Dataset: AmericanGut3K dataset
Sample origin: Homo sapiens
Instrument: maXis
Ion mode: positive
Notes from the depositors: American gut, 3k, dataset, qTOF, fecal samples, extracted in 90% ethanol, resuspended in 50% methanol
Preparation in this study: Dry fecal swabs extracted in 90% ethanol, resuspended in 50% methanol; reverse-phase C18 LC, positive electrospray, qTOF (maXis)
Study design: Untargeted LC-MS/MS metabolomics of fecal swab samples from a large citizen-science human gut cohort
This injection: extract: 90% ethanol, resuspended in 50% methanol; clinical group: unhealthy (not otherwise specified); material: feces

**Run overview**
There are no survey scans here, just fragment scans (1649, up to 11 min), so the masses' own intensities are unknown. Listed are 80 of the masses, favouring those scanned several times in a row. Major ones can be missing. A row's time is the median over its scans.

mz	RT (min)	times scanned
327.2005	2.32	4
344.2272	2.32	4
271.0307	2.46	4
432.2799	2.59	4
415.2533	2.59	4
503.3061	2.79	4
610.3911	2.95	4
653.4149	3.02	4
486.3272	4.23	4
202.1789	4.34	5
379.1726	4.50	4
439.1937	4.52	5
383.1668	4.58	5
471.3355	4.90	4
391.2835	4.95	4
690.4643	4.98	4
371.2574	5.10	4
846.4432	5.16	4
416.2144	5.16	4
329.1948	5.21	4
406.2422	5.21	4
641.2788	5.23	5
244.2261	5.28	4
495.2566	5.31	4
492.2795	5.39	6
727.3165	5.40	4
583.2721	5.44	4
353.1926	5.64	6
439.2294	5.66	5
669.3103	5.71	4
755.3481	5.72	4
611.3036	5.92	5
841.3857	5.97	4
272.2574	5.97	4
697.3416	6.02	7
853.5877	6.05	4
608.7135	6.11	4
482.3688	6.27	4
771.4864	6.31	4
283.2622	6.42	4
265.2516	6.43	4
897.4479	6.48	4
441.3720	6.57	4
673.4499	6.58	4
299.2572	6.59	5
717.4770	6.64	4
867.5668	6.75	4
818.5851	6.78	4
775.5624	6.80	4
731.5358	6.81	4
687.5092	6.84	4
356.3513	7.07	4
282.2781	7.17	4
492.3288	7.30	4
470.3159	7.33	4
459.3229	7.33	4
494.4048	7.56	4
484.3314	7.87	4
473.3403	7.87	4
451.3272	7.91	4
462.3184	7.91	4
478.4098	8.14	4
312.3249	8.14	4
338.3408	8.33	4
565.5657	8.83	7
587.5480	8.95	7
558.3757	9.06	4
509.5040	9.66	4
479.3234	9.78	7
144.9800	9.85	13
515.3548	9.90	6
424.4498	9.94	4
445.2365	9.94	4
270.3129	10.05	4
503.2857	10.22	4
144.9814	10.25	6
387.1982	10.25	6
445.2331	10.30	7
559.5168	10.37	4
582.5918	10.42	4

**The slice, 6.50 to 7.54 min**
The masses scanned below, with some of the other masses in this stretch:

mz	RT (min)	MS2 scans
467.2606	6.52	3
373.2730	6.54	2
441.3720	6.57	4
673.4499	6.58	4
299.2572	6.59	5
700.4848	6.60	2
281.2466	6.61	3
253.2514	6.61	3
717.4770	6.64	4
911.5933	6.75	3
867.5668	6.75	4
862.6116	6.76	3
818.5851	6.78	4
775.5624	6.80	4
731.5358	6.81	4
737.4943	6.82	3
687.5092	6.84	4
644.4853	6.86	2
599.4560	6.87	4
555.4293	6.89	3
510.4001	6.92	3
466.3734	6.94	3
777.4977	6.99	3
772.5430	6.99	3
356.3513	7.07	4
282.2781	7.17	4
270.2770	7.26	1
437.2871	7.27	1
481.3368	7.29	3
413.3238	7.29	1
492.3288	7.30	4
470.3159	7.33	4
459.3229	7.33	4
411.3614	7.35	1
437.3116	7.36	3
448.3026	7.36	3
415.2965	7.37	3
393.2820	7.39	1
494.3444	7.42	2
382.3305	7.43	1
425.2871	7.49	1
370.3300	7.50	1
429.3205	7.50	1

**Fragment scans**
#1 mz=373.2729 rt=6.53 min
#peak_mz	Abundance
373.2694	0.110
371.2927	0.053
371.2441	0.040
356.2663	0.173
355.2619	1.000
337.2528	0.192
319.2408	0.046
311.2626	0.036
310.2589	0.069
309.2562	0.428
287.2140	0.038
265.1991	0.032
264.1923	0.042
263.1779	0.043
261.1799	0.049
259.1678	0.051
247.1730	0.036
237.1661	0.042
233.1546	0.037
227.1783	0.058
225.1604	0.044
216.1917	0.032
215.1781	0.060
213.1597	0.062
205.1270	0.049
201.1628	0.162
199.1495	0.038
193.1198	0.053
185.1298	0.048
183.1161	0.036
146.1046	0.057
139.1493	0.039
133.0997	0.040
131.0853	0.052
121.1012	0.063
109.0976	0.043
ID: Composition C24H37O3+; not identified further. Likely class: Steroids and steroid derivatives.

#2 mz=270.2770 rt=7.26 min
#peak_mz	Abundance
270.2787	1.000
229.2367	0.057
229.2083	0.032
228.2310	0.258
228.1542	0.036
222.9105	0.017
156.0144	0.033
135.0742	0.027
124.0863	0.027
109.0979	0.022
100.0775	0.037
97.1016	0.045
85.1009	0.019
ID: C17H36NO+; most likely C17H35NO as [M+H]+. No structure assigned. This scan alone may not settle the call.
Candidates for C17H35NO [M+H]+, with the chance of each:
  N-(propan-2-yl)tetradecanamide, CCCCCCCCCCCCCC(=O)NC(C)C, p=0.16
  Capsi-amide, CC(=O)NCCCCCCCCCCCCC(C)C, p=0.03
  none of these, p=0.81

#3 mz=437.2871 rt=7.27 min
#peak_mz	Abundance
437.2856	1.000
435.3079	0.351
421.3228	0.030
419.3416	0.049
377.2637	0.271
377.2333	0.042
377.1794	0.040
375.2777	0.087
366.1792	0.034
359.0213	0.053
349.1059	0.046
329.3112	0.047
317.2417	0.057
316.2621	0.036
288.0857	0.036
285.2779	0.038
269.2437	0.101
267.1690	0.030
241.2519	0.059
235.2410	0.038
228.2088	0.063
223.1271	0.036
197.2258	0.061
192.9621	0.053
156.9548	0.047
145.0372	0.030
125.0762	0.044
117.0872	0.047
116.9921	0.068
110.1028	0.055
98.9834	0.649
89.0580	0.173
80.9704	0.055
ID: Ion formula probably C23H42NaO6+. This scan alone may not settle the call.

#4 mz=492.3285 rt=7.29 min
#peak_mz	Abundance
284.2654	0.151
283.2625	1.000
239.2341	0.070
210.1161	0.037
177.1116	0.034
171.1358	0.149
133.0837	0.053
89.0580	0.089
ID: Ion formula probably C28H46NO6+. This scan alone may not settle the call.

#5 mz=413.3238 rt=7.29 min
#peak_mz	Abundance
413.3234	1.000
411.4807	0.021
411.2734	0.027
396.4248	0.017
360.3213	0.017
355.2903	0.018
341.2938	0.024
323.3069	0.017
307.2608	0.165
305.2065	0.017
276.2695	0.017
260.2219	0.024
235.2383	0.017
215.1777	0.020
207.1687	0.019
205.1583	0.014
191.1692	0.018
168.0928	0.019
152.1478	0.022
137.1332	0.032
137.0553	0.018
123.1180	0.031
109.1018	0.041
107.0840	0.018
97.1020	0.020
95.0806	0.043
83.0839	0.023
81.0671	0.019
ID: Ion formula probably C24H45O5+. This scan alone may not settle the call.

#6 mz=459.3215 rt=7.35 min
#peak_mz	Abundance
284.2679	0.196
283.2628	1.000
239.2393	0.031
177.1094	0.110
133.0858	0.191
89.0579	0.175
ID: Ion formula probably C27H43N2O4+. This scan alone may not settle the call.

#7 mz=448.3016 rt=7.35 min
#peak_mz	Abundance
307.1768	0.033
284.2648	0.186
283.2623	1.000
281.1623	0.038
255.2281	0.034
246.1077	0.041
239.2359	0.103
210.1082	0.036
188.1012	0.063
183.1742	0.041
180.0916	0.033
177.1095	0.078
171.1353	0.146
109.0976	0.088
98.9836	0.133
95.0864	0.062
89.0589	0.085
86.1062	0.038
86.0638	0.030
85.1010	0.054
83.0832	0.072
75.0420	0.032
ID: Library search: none. No confident formula. Low-mass fragments fit 89.0589 C4H9O2+, 85.1010 C6H13+.

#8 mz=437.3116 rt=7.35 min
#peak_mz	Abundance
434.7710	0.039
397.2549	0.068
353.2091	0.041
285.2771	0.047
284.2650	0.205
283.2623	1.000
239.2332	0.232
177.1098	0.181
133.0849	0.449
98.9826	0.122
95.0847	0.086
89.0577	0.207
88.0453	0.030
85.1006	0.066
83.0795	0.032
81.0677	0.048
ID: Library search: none. No confident formula. Low-mass fragments fit 95.0847 C7H11+, 85.1006 C6H13+.

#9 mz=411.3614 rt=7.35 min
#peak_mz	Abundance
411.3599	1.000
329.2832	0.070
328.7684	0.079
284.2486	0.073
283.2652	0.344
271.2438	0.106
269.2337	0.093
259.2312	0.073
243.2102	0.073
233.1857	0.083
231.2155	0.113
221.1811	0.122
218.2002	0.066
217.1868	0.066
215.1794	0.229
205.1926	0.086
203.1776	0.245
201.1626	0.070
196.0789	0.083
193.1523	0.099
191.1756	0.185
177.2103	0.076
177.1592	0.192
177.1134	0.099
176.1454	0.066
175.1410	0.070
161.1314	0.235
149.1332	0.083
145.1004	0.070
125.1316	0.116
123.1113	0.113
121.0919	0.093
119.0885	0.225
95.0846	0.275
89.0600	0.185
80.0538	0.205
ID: Fragments: 215.1794 C16H23+, 161.1314 C12H17+, 95.0846 C7H11+. Ion formula probably C29H47O+.

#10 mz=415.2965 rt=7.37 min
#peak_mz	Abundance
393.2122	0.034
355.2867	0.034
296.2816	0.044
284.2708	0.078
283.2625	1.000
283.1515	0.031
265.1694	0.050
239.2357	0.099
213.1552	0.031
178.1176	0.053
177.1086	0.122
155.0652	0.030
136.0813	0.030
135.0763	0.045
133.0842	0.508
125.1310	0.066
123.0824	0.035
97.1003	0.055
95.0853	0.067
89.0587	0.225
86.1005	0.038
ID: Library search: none. No confident formula. Low-mass fragments fit 97.1003 C7H13+, 95.0853 C7H11+, 89.0587 C4H9O2+.

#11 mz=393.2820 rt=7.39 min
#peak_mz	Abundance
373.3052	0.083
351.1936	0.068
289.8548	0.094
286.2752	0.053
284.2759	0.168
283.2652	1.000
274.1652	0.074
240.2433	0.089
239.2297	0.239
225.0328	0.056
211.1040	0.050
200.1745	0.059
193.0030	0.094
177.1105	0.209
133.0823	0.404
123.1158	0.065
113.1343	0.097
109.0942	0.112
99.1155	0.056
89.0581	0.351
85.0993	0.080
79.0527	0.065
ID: Ion formula probably C23H38NO4+. The selected precursor is its M+1 isotope peak.

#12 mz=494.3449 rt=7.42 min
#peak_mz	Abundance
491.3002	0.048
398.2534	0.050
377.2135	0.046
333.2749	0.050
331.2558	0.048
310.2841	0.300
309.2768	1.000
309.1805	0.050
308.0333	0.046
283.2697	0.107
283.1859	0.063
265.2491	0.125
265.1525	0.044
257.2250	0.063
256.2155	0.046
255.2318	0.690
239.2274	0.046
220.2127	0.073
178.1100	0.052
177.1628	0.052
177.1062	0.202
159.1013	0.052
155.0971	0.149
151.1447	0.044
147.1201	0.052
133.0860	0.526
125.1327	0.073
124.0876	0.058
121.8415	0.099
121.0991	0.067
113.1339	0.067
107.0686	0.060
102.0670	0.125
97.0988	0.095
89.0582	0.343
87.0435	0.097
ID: Ion formula probably C28H48NO6+. This scan alone may not settle the call.

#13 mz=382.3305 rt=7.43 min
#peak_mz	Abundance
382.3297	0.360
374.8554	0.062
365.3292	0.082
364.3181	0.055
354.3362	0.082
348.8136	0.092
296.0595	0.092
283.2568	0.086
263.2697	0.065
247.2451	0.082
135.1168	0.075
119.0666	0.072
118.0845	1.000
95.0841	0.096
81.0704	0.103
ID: Composition C23H44NO3+; not identified further. This scan alone may not settle the call. Some main peaks are unassigned, so the spectrum may be mixed.

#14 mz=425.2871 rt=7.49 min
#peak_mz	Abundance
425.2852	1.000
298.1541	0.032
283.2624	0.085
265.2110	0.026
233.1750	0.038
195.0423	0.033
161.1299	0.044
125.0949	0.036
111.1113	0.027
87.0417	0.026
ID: [M+Na]+ of C22H42O6; probably Span 40, CCCCCCCCCCCCCCCC(=O)OCC(O)C1OCC(O)C1O or a near isomer. This scan alone may not settle the call.
Candidates for C22H42O6 [M+Na]+, with the chance of each:
  Span 40, CCCCCCCCCCCCCCCC(=O)OCC(O)C1OCC(O)C1O, p=0.39
  ascr#28, CC(CCCCCCCCCCCCCC(=O)O)OC1OC(C)C(O)CC1O, p=0.03
  none of these, p=0.58

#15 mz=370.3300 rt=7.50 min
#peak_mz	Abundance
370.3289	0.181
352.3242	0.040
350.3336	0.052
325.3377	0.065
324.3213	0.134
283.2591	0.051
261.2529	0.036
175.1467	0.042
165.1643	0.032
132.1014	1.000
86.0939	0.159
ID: Composition C22H44NO3+; not identified further. This scan alone may not settle the call.

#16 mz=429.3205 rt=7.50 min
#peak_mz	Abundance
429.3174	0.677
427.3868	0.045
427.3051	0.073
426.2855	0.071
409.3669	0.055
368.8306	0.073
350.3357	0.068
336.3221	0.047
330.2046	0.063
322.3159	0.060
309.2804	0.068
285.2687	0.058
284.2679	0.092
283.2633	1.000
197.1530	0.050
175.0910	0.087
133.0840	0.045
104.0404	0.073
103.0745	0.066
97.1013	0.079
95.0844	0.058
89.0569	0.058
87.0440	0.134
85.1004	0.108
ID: Fragments: 283.2633 C18H35O2+, 87.0440 C4H7O2+, 85.1004 C6H13+. Ion formula probably C24H45O6+.

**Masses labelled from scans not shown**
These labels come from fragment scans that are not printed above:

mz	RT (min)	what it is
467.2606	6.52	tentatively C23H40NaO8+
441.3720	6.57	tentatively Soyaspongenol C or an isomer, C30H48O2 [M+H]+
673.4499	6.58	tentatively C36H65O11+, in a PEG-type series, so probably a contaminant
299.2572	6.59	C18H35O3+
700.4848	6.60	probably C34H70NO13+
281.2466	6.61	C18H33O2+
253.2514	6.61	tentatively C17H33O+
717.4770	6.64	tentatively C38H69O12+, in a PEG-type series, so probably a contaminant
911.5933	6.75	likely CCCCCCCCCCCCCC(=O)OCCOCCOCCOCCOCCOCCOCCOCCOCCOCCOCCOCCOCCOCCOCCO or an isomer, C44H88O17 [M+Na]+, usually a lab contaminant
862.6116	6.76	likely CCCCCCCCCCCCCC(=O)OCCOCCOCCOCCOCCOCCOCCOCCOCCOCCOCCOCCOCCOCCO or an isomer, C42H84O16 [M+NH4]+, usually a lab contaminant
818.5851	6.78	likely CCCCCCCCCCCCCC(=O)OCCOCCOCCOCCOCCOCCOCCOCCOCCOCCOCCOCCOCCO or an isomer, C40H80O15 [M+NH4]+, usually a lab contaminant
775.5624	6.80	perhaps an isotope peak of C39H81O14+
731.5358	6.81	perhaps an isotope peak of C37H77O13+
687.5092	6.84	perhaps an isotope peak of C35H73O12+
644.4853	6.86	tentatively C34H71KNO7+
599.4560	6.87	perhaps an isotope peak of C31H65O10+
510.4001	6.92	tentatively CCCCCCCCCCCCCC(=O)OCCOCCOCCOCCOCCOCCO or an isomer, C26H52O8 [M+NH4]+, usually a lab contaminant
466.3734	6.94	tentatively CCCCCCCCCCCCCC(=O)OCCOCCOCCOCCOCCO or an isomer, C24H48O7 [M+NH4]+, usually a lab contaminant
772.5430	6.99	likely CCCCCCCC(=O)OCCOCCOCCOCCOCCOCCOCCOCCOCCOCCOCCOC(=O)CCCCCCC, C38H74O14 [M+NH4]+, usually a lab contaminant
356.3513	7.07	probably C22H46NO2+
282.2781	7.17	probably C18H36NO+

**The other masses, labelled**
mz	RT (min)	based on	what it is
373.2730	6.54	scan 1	C24H37O3+
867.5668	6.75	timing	probably [M+Na]+ of the molecule that gives 862.6116 (C42H84O16), usually a lab contaminant
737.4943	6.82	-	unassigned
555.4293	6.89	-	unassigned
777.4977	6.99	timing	probably [M+Na]+ of the molecule that gives 772.5430 (C38H74O14), usually a lab contaminant
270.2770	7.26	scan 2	probably C17H35NO [M+H]+
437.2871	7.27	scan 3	tentatively C23H42NaO6+
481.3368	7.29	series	likely a PEG-type polymer or detergent, in a series with steps of C2H4O
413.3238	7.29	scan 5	tentatively C24H45O5+
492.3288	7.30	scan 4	tentatively C28H46NO6+
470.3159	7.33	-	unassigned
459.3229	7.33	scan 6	tentatively C27H43N2O4+
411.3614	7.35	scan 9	tentatively C29H47O+
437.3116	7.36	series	likely a PEG-type polymer or detergent, in a series with steps of C2H4O
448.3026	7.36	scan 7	unassigned
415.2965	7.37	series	likely a PEG-type polymer or detergent, in a series with steps of C2H4O
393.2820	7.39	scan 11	perhaps an isotope peak of C23H38NO4+, in a PEG-type series, so probably a contaminant
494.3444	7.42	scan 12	tentatively C28H48NO6+
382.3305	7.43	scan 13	probably C23H44NO3+ (the spectrum may be mixed)
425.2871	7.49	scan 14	likely Span 40 or an isomer, C22H42O6 [M+Na]+, usually a lab contaminant
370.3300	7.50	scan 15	probably C22H44NO3+
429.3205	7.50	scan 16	tentatively C24H45O6+

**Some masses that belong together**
- At 6.76 min, 2 masses probably come from one molecule, likely CCCCCCCCCCCCCC(=O)OCCOCCOCCOCCOCCOCCOCCOCCOCCOCCOCCOCCOCCOCCO or an isomer (C42H84O16), usually a lab contaminant: 862.6116 [M+NH4]+ and 867.5668 [M+Na]+.
- At 6.99 min, 2 masses probably come from one molecule, likely CCCCCCCC(=O)OCCOCCOCCOCCOCCOCCOCCOCCOCCOCCOCCOC(=O)CCCCCCC (C38H74O14), usually a lab contaminant: 772.5430 [M+NH4]+ and 777.4977 [M+Na]+.